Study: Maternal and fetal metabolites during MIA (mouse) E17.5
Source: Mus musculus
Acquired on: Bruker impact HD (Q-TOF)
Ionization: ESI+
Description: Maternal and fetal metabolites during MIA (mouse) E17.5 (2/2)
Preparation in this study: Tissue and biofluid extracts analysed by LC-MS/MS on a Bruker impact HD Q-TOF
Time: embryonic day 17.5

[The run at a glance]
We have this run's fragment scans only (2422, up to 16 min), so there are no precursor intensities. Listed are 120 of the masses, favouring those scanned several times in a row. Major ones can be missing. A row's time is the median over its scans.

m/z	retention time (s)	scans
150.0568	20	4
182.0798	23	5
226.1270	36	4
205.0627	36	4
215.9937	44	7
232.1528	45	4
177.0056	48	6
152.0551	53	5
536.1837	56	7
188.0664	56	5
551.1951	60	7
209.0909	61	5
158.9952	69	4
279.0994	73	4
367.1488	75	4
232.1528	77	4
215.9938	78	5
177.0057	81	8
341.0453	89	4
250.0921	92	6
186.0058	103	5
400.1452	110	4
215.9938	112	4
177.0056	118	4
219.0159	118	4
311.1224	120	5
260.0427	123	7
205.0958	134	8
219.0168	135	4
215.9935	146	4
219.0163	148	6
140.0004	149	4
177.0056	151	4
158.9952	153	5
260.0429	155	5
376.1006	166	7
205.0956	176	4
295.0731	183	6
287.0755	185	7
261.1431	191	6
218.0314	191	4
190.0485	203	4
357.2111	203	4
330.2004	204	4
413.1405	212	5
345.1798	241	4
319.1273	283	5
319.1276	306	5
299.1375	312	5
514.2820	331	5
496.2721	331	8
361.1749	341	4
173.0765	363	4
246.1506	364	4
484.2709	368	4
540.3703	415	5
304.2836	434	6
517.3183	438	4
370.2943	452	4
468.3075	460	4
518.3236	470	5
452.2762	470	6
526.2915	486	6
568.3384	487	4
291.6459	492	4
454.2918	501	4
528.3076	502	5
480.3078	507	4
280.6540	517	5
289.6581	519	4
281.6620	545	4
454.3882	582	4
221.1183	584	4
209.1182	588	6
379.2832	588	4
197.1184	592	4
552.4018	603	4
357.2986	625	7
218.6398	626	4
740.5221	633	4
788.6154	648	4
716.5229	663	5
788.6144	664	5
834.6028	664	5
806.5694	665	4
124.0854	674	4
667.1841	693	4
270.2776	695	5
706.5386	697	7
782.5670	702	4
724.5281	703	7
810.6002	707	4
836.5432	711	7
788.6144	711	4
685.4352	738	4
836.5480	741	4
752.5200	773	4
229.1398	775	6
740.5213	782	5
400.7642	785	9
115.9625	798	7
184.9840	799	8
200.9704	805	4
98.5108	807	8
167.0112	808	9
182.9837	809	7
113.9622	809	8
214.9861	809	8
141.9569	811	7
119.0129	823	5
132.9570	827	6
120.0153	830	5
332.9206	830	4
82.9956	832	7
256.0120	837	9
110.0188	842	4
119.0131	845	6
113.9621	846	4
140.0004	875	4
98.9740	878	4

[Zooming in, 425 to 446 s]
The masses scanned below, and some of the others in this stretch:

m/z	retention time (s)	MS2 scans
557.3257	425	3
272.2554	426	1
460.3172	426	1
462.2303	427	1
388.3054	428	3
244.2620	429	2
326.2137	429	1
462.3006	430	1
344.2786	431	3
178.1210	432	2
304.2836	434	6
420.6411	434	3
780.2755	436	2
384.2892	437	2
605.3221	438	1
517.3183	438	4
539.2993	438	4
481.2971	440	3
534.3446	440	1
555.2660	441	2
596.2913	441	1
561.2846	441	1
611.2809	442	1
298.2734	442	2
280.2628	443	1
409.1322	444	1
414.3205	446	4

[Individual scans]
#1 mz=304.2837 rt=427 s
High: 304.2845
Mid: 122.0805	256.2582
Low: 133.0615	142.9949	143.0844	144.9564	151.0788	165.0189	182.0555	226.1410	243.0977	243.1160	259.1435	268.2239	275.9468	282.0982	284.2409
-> Small ions: 122.0805 C4H12NO3+.

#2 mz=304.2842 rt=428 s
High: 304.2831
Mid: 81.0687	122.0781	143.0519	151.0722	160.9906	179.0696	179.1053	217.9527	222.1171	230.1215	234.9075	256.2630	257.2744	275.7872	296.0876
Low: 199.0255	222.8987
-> Best ion formula, uncertain: C17H38NO3+. This scan alone may not settle the call.

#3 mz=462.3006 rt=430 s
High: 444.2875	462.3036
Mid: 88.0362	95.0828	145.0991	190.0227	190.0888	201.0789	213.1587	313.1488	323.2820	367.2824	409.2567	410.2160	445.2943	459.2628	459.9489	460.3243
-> Losses from the precursor: H2O to 444.2875.

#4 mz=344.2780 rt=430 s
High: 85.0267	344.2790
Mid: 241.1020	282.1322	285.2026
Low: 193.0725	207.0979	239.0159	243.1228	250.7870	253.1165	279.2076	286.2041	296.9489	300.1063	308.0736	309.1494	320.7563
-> Ion formula C19H38NO4+; adduct and structure open. Confidence 0.99. Likely class: Fatty Acyls.
Assigned peaks:
  344.2790 = C19H38NO4+ (precursor)
  285.2026 = C16H29O4+ (C3H9N lost)
  85.0267 = C4H5O2+

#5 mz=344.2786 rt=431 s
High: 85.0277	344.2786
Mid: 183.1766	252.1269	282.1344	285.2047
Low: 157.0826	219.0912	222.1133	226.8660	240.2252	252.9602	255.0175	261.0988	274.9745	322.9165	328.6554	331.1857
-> Ion formula C19H38NO4+; adduct and structure open. Confidence 1.00. Likely class: Fatty Acyls.
Assigned peaks:
  344.2786 = C19H38NO4+ (precursor)
  285.2047 = C16H29O4+ (C3H9N lost)
  85.0277 = C4H5O2+

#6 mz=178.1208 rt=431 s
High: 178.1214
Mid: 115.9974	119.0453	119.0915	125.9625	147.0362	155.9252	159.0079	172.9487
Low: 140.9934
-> Ion formula C11H16NO+; adduct and structure open. This scan alone may not settle the call.

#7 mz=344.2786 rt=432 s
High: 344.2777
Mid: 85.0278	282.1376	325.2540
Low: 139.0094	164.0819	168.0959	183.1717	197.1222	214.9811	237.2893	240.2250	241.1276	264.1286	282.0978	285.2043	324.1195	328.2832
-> Best ion formula, uncertain: C19H38NO4+.

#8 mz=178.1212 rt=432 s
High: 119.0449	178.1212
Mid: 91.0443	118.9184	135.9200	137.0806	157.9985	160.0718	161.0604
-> Ion formula C11H16NO+; adduct and structure open. This scan alone may not settle the call.

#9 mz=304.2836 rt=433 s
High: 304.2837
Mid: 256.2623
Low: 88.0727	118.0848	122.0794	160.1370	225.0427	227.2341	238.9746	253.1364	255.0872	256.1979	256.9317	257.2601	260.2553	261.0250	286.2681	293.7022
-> Best ion formula, uncertain: C17H38NO3+. This scan alone may not settle the call. Confidence 0.80.
Assigned peaks:
  304.2837 = C17H38NO3+ (precursor)
  256.2623 = C16H34NO+ (CH4O2 lost)
  122.0794 = C4H12NO3+ (C13H26 lost)
  118.0848 = C5H12NO2+ (C12H26O lost)

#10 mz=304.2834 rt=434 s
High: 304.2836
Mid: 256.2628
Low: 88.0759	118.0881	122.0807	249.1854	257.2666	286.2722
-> Tentatively N,N-bis(2-hydroxyethyl)tridecan-1-amine oxide, CCCCCCCCCCCCC[N+]([O-])(CCO)CCO or a related isomer (C17H37NO3, [M+H]+). Confidence 0.52. Likely class: Organonitrogen compounds.
Assigned peaks:
  304.2836 = C17H38NO3+ (precursor)
  286.2722 = C17H36NO2+ (H2O lost)
  256.2628 = C16H34NO+ (CH4O2 lost)
  122.0807 = C4H12NO3+ (C13H26 lost)
  88.0759 = C4H10NO+
Structure candidates for C17H37NO3 [M+H]+, most likely first:
  0.40 N,N-bis(2-hydroxyethyl)tridecan-1-amine oxide, CCCCCCCCCCCCC[N+]([O-])(CCO)CCO
  0.60 other

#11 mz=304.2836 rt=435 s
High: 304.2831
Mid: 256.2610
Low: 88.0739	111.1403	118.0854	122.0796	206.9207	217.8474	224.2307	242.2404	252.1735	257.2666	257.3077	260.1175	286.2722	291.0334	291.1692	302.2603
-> Best ion formula, uncertain: C17H38NO3+. This scan alone may not settle the call. Confidence 0.76.
Assigned peaks:
  304.2831 = C17H38NO3+ (precursor)
  286.2722 = C17H36NO2+ (H2O lost)
  256.2610 = C16H34NO+ (CH4O2 lost)
  122.0796 = C4H12NO3+ (C13H26 lost)
  118.0854 = C5H12NO2+ (C12H26O lost)

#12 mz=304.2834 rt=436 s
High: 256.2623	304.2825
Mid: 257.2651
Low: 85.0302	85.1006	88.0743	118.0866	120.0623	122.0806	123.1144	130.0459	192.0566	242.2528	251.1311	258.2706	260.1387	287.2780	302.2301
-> Best ion formula, uncertain: C17H38NO3+. This scan alone may not settle the call. Confidence 0.76.
Assigned peaks:
  304.2825 = C17H38NO3+ (precursor)
  256.2623 = C16H34NO+ (CH4O2 lost)
  122.0806 = C4H12NO3+ (C13H26 lost)
  85.1006 = C6H13+

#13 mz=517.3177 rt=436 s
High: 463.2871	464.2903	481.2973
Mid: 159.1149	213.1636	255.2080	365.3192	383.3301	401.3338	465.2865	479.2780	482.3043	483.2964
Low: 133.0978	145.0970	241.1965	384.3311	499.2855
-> C27H49O7S+; most likely C27H48O7S as [M+H]+. No structure assigned.

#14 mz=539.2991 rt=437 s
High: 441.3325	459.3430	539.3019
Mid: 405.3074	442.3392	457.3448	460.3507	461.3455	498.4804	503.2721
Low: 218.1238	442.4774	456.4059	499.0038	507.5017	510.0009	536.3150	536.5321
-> Appears at about the same time as scan 13, and together they fit one molecule, C27H48O7S, as [M+H]+ there and [M+Na]+ here. That would make the ion C27H48NaO7S+.
Assigned peaks:
  539.3019 = C27H48NaO7S+ (precursor)
  459.3430 = C27H48NaO4+ (SO3 lost)
  441.3325 = C27H46NaO3+ (H2O4S lost)

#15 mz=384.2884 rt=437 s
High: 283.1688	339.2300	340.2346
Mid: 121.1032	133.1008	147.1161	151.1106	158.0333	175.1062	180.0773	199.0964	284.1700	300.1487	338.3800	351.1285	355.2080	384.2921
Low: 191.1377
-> Best ion formula, uncertain: C25H38NO2+. Another ion of the same compound would help confirm this.

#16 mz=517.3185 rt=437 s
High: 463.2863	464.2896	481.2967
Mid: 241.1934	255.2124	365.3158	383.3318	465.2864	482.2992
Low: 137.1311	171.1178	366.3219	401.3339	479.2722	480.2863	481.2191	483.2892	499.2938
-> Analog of 5beta-Cholestane-3alpha,7alpha,12alpha,26-tetrol (CC(CO)CCCC(C)C1CCC2C3C(O)CC4CC(O)CCC4(C)C3CC(O)C12C); mass difference +79.9568, +O3S. Ion C27H49O7S+, neutral C27H48O7S. The link is tentative.
Assigned peaks:
  481.2967 = C27H45O5S+ (2 H2O lost)
  465.2864 = C23H45O7S+ (C4H4 lost)
  463.2863 = C27H43O4S+ (3 H2O lost)
  383.3318 = C24H47OS+ (C3H2O6 lost)
  255.2124 = C16H31S+
  241.1934 = C18H25+
  171.1178 = C10H19S+

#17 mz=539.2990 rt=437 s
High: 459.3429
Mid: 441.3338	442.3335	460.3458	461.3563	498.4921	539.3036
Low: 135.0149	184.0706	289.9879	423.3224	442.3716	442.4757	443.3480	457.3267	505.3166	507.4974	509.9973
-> Elutes with scan 13, and together they fit one molecule, C27H48O7S, as [M+H]+ there and [M+Na]+ here. So this ion is probably C27H48NaO7S+.
Assigned peaks:
  459.3429 = C27H48NaO4+ (SO3 lost)
  457.3267 = C27H46NaO4+ (H2O3S lost)

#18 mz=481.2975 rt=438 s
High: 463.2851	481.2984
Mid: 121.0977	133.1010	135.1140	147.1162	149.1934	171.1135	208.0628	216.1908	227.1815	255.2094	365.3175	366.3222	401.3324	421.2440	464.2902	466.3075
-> Comes out with scan 13, and together they fit one molecule, C27H48O7S, as [M+H]+ there and [M+H-2H2O]+ here. Without that clue: Losses from the precursor: H2O to 463.2851. Small ions: 147.1162 C11H15+, 133.1010 C10H13+.

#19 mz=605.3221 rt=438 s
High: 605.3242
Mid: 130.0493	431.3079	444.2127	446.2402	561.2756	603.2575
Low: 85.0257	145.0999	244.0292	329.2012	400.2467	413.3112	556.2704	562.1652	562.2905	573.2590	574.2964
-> Small ions: 145.0999 C11H13+, 130.0493 C5H8NO3+.

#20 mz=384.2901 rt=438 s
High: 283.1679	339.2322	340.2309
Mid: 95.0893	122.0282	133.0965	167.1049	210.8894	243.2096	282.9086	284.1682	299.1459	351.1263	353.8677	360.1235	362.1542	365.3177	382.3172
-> Losses from the precursor: C2H7N to 339.2322.

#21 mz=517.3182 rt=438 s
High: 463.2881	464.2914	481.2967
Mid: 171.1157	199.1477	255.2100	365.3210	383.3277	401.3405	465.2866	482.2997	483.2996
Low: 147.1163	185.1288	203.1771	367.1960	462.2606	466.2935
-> C27H49O7S+; most likely C27H48O7S as [M+H]+. No structure assigned. Confidence 0.90.
Assigned peaks:
  481.2967 = C27H45O5S+ (2 H2O lost)
  465.2866 = C23H45O7S+ (C4H4 lost)
  401.3405 = C24H49O2S+ (C3O5 lost)
  365.3210 = C24H45S+ (C3H4O7 lost)
  199.1477 = C15H19+
  171.1157 = C13H15+
  147.1163 = C11H15+

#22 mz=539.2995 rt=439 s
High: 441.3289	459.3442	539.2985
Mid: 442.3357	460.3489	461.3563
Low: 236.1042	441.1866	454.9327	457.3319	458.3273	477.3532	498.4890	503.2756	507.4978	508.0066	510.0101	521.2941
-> Comes out with scan 13, and the two masses fit one molecule, C27H48O7S, as [M+H]+ there and [M+Na]+ here. The ion is then C27H48NaO7S+.

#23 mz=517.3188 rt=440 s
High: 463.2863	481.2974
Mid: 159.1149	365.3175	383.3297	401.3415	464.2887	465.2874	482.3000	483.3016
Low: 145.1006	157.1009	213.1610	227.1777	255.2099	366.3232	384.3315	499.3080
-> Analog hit: 5beta-Cholestane-3alpha,7alpha,12alpha,26-tetrol | CC(CO)CCCC(C)C1CCC2C3C(O)CC4CC(O)CCC4(C)C3CC(O)C12C | [M+H]+ | delta +79.9568 | +O3S. So [M+H]+ of C27H48O7S. Treat the relationship as a lead only.
Assigned peaks:
  481.2974 = C27H45O5S+ (2 H2O lost)
  463.2863 = C27H43O4S+ (3 H2O lost)
  401.3415 = C24H49O2S+ (C3O5 lost)
  383.3297 = C24H47OS+ (C3H2O6 lost)
  227.1777 = C17H23+
  213.1610 = C16H21+
  159.1149 = C12H15+
  157.1009 = C12H13+
  145.1006 = C11H13+

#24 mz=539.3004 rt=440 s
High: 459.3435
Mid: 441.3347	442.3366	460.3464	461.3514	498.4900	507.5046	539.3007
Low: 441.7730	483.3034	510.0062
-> Elutes with scan 13, and together they fit one molecule, C27H48O7S, as [M+H]+ there and [M+Na]+ here. The ion is then C27H48NaO7S+.
Assigned peaks:
  539.3007 = C27H48NaO7S+ (precursor)
  459.3435 = C27H48NaO4+ (SO3 lost)

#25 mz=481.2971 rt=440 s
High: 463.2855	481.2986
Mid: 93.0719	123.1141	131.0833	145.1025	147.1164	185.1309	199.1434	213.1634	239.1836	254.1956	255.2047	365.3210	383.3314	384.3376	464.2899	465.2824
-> Elutes with scan 13, and the two masses fit one molecule, C27H48O7S, as [M+H]+ there and [M+H-2H2O]+ here. Going by this scan only: Losses from the precursor: H2O to 463.2855. Small ions: 147.1164 C11H15+.

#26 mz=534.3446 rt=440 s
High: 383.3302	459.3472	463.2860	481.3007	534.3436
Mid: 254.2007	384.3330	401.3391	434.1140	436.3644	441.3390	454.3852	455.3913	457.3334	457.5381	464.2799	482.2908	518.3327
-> Elutes with scan 13, and together they fit one molecule, C27H48O7S, as [M+H]+ there and [M+NH4]+ here. The ion is then C27H52NO7S+.
Assigned peaks:
  534.3436 = C27H52NO7S+ (precursor)
  482.2908 = C26H44NO5S+
  464.2799 = C26H42NO4S+
  463.2860 = C27H43O4S+
  459.3472 = C26H51O4S+ (CHNO3 lost)
  457.3334 = C26H49O4S+ (CH3NO3 lost)
  454.3852 = C27H52NO4+ (SO3 lost)
  441.3390 = C26H49O3S+ (CH3NO4 lost)
  401.3391 = C24H49O2S+ (C3H3NO5 lost)
  383.3302 = C24H47OS+ (C3H5NO6 lost)

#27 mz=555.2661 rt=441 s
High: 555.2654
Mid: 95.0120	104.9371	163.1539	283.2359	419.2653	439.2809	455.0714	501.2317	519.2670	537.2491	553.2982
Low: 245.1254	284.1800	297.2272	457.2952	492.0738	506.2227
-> Losses from the precursor: 3 H2O to 501.2317. Small ions: 163.1539 C6H19N4O+, 95.0120 C5H3O2+.

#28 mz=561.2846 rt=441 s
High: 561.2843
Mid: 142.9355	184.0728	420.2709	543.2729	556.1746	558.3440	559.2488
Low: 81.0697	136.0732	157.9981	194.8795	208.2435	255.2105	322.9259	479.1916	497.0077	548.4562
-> Appears at about the same time as scan 13, and the two masses fit one molecule, C27H48O7S, as [M+H]+ there and [M+2Na-H]+ here. From this scan alone: Losses from the precursor: H2O to 543.2729. Small ions: 81.0697 C6H9+.

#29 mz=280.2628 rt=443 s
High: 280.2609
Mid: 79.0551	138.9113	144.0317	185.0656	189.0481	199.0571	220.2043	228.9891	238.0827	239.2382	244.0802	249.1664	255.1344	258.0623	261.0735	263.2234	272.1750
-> Best ion formula, uncertain: C18H34NO+. This scan alone may not settle the call.

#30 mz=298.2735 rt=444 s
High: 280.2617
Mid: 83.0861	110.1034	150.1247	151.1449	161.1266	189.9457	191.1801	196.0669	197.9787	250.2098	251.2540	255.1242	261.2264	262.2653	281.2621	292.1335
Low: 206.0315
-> C18H36NO2+; most likely C18H35NO2 as [M+H]+. No structure assigned. Confidence 0.78.
Assigned peaks:
  280.2617 = C18H34NO+ (H2O lost)
Structure candidates for C18H35NO2 [M+H]+, most likely first:
  0.07 3-dehydrosphingosine, CCCCCCCCCCCCCC=CC(=O)C(N)CO
  0.04 Cassine, CC(=O)CCCCCCCCCCC1CCC(O)C(C)N1
  0.89 other

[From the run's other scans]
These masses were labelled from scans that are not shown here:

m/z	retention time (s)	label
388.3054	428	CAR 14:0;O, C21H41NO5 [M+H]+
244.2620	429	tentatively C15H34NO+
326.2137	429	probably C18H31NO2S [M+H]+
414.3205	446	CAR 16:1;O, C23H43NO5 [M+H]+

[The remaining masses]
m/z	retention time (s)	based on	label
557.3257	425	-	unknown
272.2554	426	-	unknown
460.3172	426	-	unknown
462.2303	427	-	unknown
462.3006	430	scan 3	unknown
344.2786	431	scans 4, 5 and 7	C19H38NO4+
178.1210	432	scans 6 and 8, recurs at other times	probably C11H16NO+ (perhaps background, or a peak's tail)
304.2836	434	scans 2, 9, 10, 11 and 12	tentatively N,N-bis(2-hydroxyethyl)tridecan-1-amine oxide or an isomer, C17H37NO3 [M+H]+, usually a lab contaminant
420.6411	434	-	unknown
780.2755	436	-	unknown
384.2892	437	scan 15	tentatively C25H38NO2+
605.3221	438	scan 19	unknown
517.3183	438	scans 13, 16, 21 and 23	probably C27H48O7S [M+H]+
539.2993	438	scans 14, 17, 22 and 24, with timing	probably [M+Na]+ of the molecule that gives 517.3183 (C27H48O7S)
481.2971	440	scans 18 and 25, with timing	probably [M+H-2H2O]+ of the molecule that gives 517.3183 (C27H48O7S)
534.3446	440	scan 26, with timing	probably [M+NH4]+ of the molecule that gives 517.3183 (C27H48O7S)
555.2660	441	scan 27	unknown
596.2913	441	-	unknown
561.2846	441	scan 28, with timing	probably [M+2Na-H]+ of the molecule that gives 517.3183 (C27H48O7S)
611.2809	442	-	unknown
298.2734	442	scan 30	probably C18H35NO2 [M+H]+
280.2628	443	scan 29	tentatively C18H34NO+
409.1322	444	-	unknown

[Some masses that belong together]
- At 438 s, 5 masses probably come from one molecule, C27H48O7S: 517.3183 [M+H]+, 539.2993 [M+Na]+, 534.3446 [M+NH4]+, 481.2971 [M+H-2H2O]+ and 561.2846 [M+2Na-H]+.